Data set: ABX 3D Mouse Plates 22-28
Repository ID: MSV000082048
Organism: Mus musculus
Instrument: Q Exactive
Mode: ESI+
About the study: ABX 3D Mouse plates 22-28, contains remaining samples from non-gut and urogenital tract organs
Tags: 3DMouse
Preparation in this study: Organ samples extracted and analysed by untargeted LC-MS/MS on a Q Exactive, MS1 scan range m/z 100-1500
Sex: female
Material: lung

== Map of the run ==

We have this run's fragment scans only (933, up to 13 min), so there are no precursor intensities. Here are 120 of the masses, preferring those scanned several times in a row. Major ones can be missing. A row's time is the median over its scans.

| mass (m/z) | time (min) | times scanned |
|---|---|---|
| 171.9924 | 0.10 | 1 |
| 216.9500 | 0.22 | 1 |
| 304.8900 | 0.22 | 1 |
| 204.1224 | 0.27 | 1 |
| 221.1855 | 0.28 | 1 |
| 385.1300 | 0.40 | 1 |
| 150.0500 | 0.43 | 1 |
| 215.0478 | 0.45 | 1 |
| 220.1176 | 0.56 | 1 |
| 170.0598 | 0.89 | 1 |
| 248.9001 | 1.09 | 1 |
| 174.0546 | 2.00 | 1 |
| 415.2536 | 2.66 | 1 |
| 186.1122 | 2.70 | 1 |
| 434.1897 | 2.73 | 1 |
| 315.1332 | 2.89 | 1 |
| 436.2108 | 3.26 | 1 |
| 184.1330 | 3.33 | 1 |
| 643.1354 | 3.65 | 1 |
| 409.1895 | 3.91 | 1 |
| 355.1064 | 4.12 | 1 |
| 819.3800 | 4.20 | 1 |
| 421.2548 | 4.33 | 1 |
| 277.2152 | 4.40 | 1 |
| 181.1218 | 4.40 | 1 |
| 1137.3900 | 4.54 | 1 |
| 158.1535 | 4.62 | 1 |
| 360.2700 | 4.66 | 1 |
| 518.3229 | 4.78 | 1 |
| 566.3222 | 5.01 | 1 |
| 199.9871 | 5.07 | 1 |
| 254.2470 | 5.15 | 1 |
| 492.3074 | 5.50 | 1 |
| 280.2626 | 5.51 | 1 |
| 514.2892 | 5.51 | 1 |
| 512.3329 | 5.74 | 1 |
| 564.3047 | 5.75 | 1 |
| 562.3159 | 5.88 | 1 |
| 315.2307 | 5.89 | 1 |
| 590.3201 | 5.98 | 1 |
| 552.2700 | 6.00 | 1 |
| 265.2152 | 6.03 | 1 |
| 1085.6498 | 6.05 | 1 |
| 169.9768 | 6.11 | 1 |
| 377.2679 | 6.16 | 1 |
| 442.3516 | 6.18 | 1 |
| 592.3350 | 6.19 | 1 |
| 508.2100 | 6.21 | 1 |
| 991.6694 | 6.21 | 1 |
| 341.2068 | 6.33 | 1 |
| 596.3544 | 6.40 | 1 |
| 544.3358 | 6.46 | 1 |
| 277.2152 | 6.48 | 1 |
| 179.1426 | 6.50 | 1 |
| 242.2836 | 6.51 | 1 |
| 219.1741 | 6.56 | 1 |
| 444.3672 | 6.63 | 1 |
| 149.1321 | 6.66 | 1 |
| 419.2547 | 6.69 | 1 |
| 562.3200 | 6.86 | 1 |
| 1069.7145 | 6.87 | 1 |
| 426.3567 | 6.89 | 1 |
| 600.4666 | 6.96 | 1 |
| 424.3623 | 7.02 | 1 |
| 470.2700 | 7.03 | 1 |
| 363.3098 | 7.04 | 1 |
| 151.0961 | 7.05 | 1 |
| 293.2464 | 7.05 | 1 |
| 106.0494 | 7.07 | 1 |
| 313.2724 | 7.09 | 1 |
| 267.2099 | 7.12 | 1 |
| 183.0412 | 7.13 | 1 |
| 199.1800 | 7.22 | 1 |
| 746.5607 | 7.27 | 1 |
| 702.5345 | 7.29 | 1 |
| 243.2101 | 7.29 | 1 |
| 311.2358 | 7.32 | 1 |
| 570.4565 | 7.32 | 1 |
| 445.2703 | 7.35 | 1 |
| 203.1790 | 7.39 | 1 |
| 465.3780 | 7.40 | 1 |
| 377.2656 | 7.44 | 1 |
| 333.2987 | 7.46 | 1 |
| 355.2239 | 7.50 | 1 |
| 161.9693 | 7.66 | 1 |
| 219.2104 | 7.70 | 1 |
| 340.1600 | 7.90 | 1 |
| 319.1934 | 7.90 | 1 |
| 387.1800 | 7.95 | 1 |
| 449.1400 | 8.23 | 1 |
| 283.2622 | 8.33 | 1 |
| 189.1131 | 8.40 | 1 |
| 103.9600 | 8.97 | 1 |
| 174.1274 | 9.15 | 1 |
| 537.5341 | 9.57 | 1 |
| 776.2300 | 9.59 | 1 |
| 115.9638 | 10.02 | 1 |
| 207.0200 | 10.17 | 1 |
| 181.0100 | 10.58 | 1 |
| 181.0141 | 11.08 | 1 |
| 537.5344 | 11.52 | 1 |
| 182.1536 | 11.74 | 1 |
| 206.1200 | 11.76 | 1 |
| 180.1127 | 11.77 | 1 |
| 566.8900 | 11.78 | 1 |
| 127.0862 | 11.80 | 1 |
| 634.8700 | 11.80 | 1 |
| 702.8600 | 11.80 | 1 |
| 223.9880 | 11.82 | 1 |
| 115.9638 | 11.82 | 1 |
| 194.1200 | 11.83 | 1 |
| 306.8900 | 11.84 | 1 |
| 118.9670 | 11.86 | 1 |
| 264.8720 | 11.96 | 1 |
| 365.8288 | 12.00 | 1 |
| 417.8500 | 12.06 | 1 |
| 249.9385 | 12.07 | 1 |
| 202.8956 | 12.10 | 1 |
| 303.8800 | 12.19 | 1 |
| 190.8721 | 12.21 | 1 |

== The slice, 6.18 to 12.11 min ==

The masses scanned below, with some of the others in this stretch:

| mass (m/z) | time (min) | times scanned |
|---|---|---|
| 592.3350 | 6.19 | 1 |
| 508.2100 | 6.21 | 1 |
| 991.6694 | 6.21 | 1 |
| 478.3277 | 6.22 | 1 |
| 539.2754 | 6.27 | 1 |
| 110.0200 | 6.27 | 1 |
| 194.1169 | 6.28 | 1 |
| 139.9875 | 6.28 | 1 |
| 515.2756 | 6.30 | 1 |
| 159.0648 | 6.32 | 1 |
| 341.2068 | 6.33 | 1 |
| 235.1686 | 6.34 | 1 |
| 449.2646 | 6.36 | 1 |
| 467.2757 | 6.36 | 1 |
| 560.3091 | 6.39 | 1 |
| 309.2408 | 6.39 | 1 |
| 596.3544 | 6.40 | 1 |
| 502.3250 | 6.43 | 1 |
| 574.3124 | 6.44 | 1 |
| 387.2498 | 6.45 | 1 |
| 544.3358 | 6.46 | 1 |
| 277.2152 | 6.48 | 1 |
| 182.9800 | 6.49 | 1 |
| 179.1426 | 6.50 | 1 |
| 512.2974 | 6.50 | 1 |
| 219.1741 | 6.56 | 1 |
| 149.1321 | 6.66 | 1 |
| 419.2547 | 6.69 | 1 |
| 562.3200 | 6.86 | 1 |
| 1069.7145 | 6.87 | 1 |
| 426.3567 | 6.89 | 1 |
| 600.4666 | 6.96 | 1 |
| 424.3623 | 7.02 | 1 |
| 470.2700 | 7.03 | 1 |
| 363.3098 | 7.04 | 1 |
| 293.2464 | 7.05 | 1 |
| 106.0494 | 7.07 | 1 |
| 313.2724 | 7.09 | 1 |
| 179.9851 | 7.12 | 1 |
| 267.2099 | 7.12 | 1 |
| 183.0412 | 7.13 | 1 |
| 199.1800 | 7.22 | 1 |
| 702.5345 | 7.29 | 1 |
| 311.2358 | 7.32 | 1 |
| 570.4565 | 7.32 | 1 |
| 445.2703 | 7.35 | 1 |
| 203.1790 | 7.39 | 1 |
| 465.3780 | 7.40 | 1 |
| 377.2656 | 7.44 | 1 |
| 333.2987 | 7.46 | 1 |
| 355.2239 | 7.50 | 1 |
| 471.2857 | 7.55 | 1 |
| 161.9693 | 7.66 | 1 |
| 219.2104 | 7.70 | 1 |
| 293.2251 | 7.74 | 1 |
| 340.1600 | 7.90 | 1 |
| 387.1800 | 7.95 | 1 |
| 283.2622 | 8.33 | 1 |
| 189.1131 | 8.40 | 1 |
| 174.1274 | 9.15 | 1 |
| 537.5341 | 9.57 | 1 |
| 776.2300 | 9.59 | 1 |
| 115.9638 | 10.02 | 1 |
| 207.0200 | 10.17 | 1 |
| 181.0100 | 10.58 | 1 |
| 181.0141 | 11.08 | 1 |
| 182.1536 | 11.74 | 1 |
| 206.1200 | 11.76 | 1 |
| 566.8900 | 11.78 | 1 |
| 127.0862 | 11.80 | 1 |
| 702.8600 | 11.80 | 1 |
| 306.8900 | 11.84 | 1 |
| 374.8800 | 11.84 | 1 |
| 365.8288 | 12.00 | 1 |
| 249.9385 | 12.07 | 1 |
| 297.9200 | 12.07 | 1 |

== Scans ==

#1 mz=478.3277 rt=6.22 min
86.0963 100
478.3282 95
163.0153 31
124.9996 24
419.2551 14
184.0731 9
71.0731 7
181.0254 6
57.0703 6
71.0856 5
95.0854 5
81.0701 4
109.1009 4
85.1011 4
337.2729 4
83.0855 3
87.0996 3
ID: Probably LPC 16:0, C24H50NO7P, as [M+H-H2O]+. Estimated probability 0.82.
Peaks: m/z 478.3282 C24H49NO6P+ precursor | m/z 419.2551 C21H40O6P+ loss of C3H9N | m/z 184.0731 C5H15NO4P+ | m/z 181.0254 C5H10O5P+ | m/z 163.0153 C5H8O4P+ | m/z 124.9996 C2H6O4P+ | m/z 109.1009 C8H13+ | m/z 95.0854 C7H11+ | m/z 86.0963 C5H12N+ | m/z 81.0701 C6H9+ | m/z 71.0856 C5H11+ | m/z 57.0703 C4H9+

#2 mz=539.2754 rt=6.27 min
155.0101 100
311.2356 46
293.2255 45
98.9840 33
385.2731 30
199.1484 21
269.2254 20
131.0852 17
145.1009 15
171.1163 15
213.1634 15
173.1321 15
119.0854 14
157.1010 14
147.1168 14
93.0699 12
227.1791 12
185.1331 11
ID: Best ion formula, uncertain: C28H44O8P+. Another ion of the same compound would help confirm this. Estimated probability 0.64.
Peaks: m/z 385.2731 C25H37O3+ loss of C3H7O5P | m/z 311.2356 C22H31O+ | m/z 293.2255 C22H29+ | m/z 269.2254 C20H29+ | m/z 227.1791 C17H23+ | m/z 213.1634 C16H21+ | m/z 199.1484 C15H19+ | m/z 185.1331 C14H17+ | m/z 173.1321 C13H17+ | m/z 171.1163 C13H15+ | m/z 157.1010 C12H13+ | m/z 155.0101 C3H8O5P+ | m/z 147.1168 C11H15+ | m/z 145.1009 C11H13+ | m/z 131.0852 C10H11+ | m/z 119.0854 C9H11+ | m/z 98.9840 H4O4P+ | m/z 93.0699 C7H9+

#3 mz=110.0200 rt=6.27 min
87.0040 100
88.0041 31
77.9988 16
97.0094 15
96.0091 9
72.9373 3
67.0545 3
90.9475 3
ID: Likely inorganic or metal-containing ion. Estimated probability 0.91.

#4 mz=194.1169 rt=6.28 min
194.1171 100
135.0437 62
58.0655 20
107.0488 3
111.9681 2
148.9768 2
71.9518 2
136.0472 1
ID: [M]+ of C11H16NO2; best candidate, uncertain: (4-carboxyphenyl)methyl-trimethylazanium, C[N+](C)(C)Cc1ccc(C(=O)O)cc1. Estimated probability 0.58.
Peaks: m/z 194.1171 C11H16NO2+ precursor | m/z 135.0437 C8H7O2+ loss of C3H9N | m/z 107.0488 C7H7O+ loss of C4H9NO | m/z 58.0655 C3H8N+ loss of C8H8O2
Structure candidates for C11H16NO2 [M]+, most likely first: (4-carboxyphenyl)methyl-trimethylazanium, C[N+](C)(C)Cc1ccc(C(=O)O)cc1, p=0.58 | (3-carboxyphenyl)methyl-trimethylazanium, C[N+](C)(C)Cc1cccc(C(=O)O)c1, p=0.06 | not listed, p=0.36

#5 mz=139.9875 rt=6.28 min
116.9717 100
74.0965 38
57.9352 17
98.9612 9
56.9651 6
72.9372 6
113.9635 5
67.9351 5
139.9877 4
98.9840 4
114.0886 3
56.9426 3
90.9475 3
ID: Likely inorganic or metal-containing ion. Estimated probability 0.80.

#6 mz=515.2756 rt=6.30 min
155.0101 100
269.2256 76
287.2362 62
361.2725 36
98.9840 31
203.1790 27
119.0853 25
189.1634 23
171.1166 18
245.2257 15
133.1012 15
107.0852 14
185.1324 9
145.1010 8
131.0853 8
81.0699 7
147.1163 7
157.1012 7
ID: Best ion formula, uncertain: C26H44O8P+. Estimated probability 0.82.
Peaks: m/z 361.2725 C23H37O3+ loss of C3H7O5P | m/z 287.2362 C20H31O+ | m/z 269.2256 C20H29+ | m/z 245.2257 C18H29+ | m/z 203.1790 C15H23+ | m/z 189.1634 C14H21+ | m/z 185.1324 C14H17+ | m/z 171.1166 C13H15+ | m/z 157.1012 C12H13+ | m/z 155.0101 C3H8O5P+ | m/z 147.1163 C11H15+ | m/z 145.1010 C11H13+ | m/z 133.1012 C10H13+ | m/z 131.0853 C10H11+ | m/z 119.0853 C9H11+ | m/z 107.0852 C8H11+ | m/z 98.9840 H4O4P+ | m/z 81.0699 C6H9+

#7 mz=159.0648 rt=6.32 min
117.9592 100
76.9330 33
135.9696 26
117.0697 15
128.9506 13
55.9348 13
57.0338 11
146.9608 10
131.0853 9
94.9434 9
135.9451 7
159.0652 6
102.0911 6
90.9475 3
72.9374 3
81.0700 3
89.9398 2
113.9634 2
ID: Best ion formula, uncertain: C7H11O4+. This scan alone may not settle the call. Some main peaks are unassigned, so the spectrum may be mixed.

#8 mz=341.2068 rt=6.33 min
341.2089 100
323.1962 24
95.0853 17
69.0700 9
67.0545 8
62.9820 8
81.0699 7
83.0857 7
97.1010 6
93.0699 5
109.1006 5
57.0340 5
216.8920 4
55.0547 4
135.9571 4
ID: Best ion formula, uncertain: C20H30NaO3+. This scan alone may not settle the call. Estimated probability 0.69.
Peaks: m/z 341.2089 C20H30NaO3+ precursor | m/z 109.1006 C8H13+ | m/z 97.1010 C7H13+ | m/z 95.0853 C7H11+ | m/z 93.0699 C7H9+ | m/z 83.0857 C6H11+ | m/z 81.0699 C6H9+ | m/z 69.0700 C5H9+ | m/z 67.0545 C5H7+ | m/z 57.0340 C3H5O+ | m/z 55.0547 C4H7+
Structure candidates for C20H30O3 [M+Na]+, most likely first: Taylor D, CC1C(=O)C2=CC1CCC(=O)C1(C)CCCC(C)(C)C1CC2O, p=0.14 | not listed, p=0.86

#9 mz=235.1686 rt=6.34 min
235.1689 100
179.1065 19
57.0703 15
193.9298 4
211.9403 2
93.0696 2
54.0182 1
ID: Likely 3,5-Ditert-butyl-4-hydroxybenzaldehyde, CC(C)(C)c1cc(C=O)cc(C(C)(C)C)c1O (C15H22O2, [M+H]+). Estimated probability 0.76.
Peaks: m/z 235.1689 C15H23O2+ precursor | m/z 179.1065 C11H15O2+ (piece *c1cc(C=O)cc(C(C)(C)C)c1O) | m/z 93.0696 C7H9+ loss of C8H14O2 | m/z 57.0703 C4H9+ (piece *C(C)(C)C)
Structure candidates for C15H22O2 [M+H]+, most likely first: 3,5-Ditert-butyl-4-hydroxybenzaldehyde, CC(C)(C)c1cc(C=O)cc(C(C)(C)C)c1O, p=0.76 | 3,5-Di-tert-butylsalicylaldehyde, CC(C)(C)c1cc(C=O)c(O)c(C(C)(C)C)c1, p=0.11 | not listed, p=0.13

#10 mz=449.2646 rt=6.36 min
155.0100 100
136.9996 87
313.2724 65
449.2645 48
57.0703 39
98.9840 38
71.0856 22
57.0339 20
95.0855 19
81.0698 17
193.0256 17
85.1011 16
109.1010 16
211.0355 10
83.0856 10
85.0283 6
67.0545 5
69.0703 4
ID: By mass alone: 109.1010 C8H13+, 95.0855 C7H11+, 85.1011 C6H13+, 85.0283 C4H5O2+, 83.0856 C6H11+, 81.0698 C6H9+, 71.0856 C5H11+, 57.0703 C4H9+, 57.0339 C3H5O+. Tentative formulas, best first: C22H42O7P+ 0.36.

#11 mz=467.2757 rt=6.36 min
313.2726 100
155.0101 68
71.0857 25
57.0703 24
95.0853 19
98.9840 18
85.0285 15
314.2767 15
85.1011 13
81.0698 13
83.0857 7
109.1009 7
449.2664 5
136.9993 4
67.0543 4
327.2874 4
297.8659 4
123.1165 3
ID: Best ion formula, uncertain: C22H44O8P+. Estimated probability 0.68. Likely class: Glycerophospholipids.
Peaks: m/z 449.2664 C22H42O7P+ loss of H2O | m/z 313.2726 C19H37O3+ loss of C3H7O5P | m/z 155.0101 C3H8O5P+ | m/z 136.9993 C3H6O4P+ | m/z 109.1009 C8H13+ | m/z 98.9840 H4O4P+ | m/z 95.0853 C7H11+ | m/z 85.1011 C6H13+ | m/z 85.0285 C4H5O2+ | m/z 83.0857 C6H11+ | m/z 81.0698 C6H9+ | m/z 71.0857 C5H11+ | m/z 57.0703 C4H9+

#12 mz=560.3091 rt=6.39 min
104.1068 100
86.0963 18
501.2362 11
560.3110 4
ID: Probably LPC 18:1, C26H52NO7P, as [M+K]+. Estimated probability 0.89.
Peaks: m/z 560.3110 C26H52KNO7P+ precursor | m/z 501.2362 C23H43KO7P+ loss of C3H9N | m/z 104.1068 C5H14NO+ | m/z 86.0963 C5H12N+

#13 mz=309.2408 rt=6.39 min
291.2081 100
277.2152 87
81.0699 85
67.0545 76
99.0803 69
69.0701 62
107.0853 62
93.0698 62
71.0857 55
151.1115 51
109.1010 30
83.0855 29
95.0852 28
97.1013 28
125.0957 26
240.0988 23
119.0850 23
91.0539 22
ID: Best ion formula, uncertain: C19H33O3+. Estimated probability 0.80.
Peaks: m/z 277.2152 C18H29O2+ loss of CH4O | m/z 151.1115 C10H15O+ loss of C9H18O2 | m/z 125.0957 C8H13O+ loss of C11H20O2 | m/z 119.0850 C9H11+ loss of C10H22O3 | m/z 109.1010 C8H13+ | m/z 107.0853 C8H11+ | m/z 99.0803 C6H11O+ | m/z 97.1013 C7H13+ | m/z 95.0852 C7H11+ | m/z 93.0698 C7H9+ | m/z 91.0539 C7H7+ | m/z 83.0855 C6H11+ | m/z 81.0699 C6H9+ | m/z 71.0857 C5H11+ | m/z 69.0701 C5H9+ | m/z 67.0545 C5H7+

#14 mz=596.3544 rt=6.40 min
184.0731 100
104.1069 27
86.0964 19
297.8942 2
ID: Probably PC 20:1;O2, C28H54NO10P, as [M+H]+. Estimated probability 0.81.
Peaks: m/z 184.0731 C5H15NO4P+ | m/z 104.1069 C5H14NO+ | m/z 86.0964 C5H12N+

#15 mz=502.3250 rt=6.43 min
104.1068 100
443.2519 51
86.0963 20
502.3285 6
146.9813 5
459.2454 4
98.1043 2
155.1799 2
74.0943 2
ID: C24H50NNaO6P+; most likely C24H50NO6P as [M+Na]+. No structure assigned. Estimated probability 1.00. Likely class: Glycerophospholipids.
Peaks: m/z 502.3285 C24H50NNaO6P+ precursor | m/z 443.2519 C21H41NaO6P+ loss of C3H9N | m/z 146.9813 C2H5NaO4P+ | m/z 104.1068 C5H14NO+ | m/z 86.0963 C5H12N+

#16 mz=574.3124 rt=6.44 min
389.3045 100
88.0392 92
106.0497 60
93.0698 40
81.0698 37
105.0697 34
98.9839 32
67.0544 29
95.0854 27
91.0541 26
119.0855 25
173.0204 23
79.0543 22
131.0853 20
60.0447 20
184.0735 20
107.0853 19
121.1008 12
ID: Tentatively the lipid LPS 22:4 (C28H48NO9P, [M+H]+). Estimated probability 0.68.
Peaks: m/z 389.3045 C25H41O3+ loss of C3H8NO6P | m/z 184.0735 C5H15NO4P+ | m/z 173.0204 C3H10O6P+ | m/z 131.0853 C10H11+ | m/z 121.1008 C9H13+ | m/z 119.0855 C9H11+ | m/z 107.0853 C8H11+ | m/z 106.0497 C3H8NO3+ | m/z 105.0697 C8H9+ | m/z 98.9839 H4O4P+ | m/z 95.0854 C7H11+ | m/z 93.0698 C7H9+ | m/z 91.0541 C7H7+ | m/z 88.0392 C3H6NO2+ | m/z 81.0698 C6H9+ | m/z 79.0543 C6H7+ | m/z 67.0544 C5H7+ | m/z 60.0447 C2H6NO+

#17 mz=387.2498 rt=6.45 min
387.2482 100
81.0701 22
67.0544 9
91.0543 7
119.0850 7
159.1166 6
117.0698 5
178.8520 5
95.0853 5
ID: Best ion formula, uncertain: C22H36NaO4+. This scan alone may not settle the call. Estimated probability 0.66.
Peaks: m/z 387.2482 C22H36NaO4+ precursor | m/z 159.1166 C12H15+ | m/z 119.0850 C9H11+ | m/z 117.0698 C9H9+ | m/z 95.0853 C7H11+ | m/z 91.0543 C7H7+ | m/z 81.0701 C6H9+ | m/z 67.0544 C5H7+

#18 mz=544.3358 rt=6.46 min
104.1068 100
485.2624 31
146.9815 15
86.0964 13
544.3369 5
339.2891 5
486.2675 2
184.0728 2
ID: Appears at about the same time as scan 12, and the two masses fit one molecule, C26H52NO7P, as [M+K]+ there and [M+Na]+ here. LPC 18:1, C26H52NO7P, [M+Na]+ (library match). (lysophosphatidylcholine).
Peaks: m/z 544.3369 C26H52NNaO7P+ precursor | m/z 485.2624 C23H43NaO7P+ loss of C3H9N | m/z 339.2891 C21H39O3+ | m/z 146.9815 C2H5NaO4P+ | m/z 104.1068 C5H14NO+ | m/z 86.0964 C5H12N+

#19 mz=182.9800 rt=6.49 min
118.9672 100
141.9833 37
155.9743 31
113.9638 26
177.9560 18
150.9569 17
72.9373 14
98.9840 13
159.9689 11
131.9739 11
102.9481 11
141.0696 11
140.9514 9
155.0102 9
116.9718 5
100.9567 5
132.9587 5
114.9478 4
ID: Likely inorganic or metal-containing ion. Estimated probability 0.80.

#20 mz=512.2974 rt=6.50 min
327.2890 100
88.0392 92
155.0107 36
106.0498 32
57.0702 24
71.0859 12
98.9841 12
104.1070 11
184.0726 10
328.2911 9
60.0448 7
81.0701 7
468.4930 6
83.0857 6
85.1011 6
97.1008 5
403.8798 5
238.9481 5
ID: Tentatively the lipid LPS 17:0 (C23H46NO9P, [M+H]+). Estimated probability 0.57.
Peaks: m/z 327.2890 C20H39O3+ loss of C3H8NO6P | m/z 184.0726 C5H15NO4P+ | m/z 155.0107 C3H8O5P+ | m/z 106.0498 C3H8NO3+ | m/z 104.1070 C5H14NO+ | m/z 98.9841 H4O4P+ | m/z 97.1008 C7H13+ | m/z 88.0392 C3H6NO2+ | m/z 85.1011 C6H13+ | m/z 83.0857 C6H11+ | m/z 81.0701 C6H9+ | m/z 71.0859 C5H11+ | m/z 60.0448 C2H6NO+ | m/z 57.0702 C4H9+

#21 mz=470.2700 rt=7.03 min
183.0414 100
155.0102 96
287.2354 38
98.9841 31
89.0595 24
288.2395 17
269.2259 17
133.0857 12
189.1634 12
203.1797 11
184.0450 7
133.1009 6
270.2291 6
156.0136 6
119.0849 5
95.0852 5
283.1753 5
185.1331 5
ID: By mass alone: 133.1009 C10H13+, 133.0857 C6H13O3+, 119.0849 C9H11+, 89.0595 C4H9O2+.

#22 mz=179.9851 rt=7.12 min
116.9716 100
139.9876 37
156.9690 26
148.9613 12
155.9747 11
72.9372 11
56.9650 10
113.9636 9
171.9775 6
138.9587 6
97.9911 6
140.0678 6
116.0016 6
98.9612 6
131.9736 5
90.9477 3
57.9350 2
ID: Probably not a sample metabolite as such: iron adduct ion, FeC5H6N3O+. Estimated probability 0.97.

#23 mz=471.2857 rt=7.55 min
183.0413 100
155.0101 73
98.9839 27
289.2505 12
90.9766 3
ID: Tentative formulas, best first: C30H40NaO3+ 0.08.

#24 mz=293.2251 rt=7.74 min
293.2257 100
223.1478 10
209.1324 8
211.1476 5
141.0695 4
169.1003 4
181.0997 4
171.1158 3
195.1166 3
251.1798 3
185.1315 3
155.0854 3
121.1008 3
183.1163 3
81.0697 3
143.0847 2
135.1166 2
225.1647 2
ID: Best ion formula, uncertain: C22H29+. Another ion of the same compound would help confirm this. Estimated probability 0.81.
Peaks: m/z 293.2257 C22H29+ precursor | m/z 251.1798 C19H23+ loss of C3H6 | m/z 223.1478 C17H19+ loss of C5H10 | m/z 211.1476 C16H19+ loss of C6H10 | m/z 209.1324 C16H17+ loss of C6H12 | m/z 195.1166 C15H15+ loss of C7H14 | m/z 185.1315 C14H17+ loss of C8H12 | m/z 183.1163 C14H15+ loss of C8H14 | m/z 171.1158 C13H15+ loss of C9H14 | m/z 169.1003 C13H13+ loss of C9H16 | m/z 155.0854 C12H11+ loss of C10H18 | m/z 143.0847 C11H11+ loss of C11H18 | m/z 141.0695 C11H9+ loss of C11H20 | m/z 135.1166 C10H15+ loss of C12H14 | m/z 121.1008 C9H13+ loss of C13H16 | m/z 81.0697 C6H9+

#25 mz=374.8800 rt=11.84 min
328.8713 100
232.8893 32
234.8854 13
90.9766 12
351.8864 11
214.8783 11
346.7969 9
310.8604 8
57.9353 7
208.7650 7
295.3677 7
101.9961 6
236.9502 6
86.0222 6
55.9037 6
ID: Likely inorganic or metal-containing ion. Estimated probability 0.80.

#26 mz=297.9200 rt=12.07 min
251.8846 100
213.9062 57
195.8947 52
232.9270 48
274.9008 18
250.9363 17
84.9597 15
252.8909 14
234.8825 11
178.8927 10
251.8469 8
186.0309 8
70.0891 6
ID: Likely inorganic or metal-containing ion. Estimated probability 0.80.

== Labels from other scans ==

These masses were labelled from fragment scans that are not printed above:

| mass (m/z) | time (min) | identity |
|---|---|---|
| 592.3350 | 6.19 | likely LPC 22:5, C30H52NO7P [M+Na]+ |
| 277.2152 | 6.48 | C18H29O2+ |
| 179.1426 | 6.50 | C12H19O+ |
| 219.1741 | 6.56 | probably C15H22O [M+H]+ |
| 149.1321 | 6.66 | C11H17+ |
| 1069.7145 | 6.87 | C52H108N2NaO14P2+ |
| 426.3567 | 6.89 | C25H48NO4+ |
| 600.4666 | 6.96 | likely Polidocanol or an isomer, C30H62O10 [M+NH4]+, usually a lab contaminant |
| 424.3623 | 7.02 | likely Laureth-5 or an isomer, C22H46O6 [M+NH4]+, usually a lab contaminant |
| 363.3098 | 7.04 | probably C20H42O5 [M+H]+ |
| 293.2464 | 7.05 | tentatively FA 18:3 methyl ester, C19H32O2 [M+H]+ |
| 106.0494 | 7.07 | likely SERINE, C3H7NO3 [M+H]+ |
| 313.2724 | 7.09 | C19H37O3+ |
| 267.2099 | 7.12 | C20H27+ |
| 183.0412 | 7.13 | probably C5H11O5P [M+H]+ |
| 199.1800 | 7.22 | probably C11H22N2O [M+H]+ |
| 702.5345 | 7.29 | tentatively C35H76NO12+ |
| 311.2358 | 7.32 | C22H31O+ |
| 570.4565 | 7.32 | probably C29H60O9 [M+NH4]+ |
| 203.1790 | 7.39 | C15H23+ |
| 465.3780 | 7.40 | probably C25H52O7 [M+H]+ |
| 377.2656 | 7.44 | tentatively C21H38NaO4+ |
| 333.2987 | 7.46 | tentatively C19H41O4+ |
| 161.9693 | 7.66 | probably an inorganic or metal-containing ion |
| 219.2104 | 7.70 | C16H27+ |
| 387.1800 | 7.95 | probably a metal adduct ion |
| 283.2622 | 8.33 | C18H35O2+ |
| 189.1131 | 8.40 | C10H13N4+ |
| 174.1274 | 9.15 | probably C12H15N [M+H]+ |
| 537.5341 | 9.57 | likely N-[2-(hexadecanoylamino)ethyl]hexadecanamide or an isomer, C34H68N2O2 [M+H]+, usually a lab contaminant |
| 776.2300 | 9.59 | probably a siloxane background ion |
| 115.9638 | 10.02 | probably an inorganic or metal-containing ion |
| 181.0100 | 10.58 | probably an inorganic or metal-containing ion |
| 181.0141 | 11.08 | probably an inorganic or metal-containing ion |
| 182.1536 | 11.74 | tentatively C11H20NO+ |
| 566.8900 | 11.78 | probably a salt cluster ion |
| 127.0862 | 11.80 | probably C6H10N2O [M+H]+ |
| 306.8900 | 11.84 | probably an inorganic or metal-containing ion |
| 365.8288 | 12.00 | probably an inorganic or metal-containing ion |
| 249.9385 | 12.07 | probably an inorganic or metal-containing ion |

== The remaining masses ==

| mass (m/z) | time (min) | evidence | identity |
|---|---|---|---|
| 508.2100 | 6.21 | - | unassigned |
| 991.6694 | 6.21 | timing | probably [2M+H]+ of the molecule that gives 478.3277 (likely LPC 16:0) |
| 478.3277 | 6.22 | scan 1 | likely LPC 16:0, C24H50NO7P [M+H-H2O]+ |
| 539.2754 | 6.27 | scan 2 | tentatively C28H44O8P+ |
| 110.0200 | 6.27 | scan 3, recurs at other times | probably an inorganic or metal-containing ion (perhaps background, or a peak's tail) |
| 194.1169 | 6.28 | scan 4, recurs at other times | tentatively (4-carboxyphenyl)methyl-trimethylazanium, C11H16NO2 [M]+, usually a lab contaminant (perhaps background, or a peak's tail) |
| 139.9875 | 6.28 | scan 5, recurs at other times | probably an inorganic or metal-containing ion (perhaps background, or a peak's tail) |
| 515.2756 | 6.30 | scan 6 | tentatively C26H44O8P+ |
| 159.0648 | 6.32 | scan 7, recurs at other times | tentatively C7H11O4+ (the spectrum may be mixed) (perhaps background, or a peak's tail) |
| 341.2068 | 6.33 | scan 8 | tentatively C20H30NaO3+ |
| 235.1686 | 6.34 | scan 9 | likely 3,5-Ditert-butyl-4-hydroxybenzaldehyde, C15H22O2 [M+H]+, usually a lab contaminant |
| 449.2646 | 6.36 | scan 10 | unassigned |
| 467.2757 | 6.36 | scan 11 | tentatively C22H44O8P+ |
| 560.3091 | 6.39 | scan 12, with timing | probably [M+K]+ of the molecule that gives 544.3358 (putatively LPC 18:1) |
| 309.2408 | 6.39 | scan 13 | tentatively C19H33O3+ |
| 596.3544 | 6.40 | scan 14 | likely PC 20:1;O2, C28H54NO10P [M+H]+ |
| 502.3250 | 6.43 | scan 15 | probably C24H50NO6P [M+Na]+ |
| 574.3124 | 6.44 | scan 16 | tentatively LPS 22:4, C28H48NO9P [M+H]+ |
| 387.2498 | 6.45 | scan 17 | tentatively C22H36NaO4+ |
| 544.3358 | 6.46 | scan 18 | putatively LPC 18:1, C26H52NO7P [M+Na]+ |
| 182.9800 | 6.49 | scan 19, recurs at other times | probably an inorganic or metal-containing ion (perhaps background, or a peak's tail) |
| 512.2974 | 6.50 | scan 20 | tentatively LPS 17:0, C23H46NO9P [M+H]+ |
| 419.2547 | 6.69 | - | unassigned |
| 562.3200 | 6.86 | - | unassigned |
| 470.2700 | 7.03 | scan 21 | unassigned |
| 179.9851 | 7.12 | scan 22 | probably an iron adduct ion |
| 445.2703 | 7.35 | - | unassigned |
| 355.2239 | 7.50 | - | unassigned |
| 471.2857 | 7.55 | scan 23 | unassigned |
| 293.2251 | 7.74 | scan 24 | tentatively C22H29+ |
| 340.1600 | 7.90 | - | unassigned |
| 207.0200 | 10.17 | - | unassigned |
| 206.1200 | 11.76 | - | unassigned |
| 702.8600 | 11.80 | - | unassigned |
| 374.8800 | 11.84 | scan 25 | probably an inorganic or metal-containing ion |
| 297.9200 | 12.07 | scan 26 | probably an inorganic or metal-containing ion |

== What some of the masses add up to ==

- At 6.22 min, 2 masses probably come from one molecule, likely LPC 16:0 (C24H50NO7P): 478.3277 [M+H-H2O]+ and 991.6694 [2M+H]+.
- At 6.46 min, 2 masses probably come from one molecule, putatively LPC 18:1 (C26H52NO7P): 544.3358 [M+Na]+ and 560.3091 [M+K]+.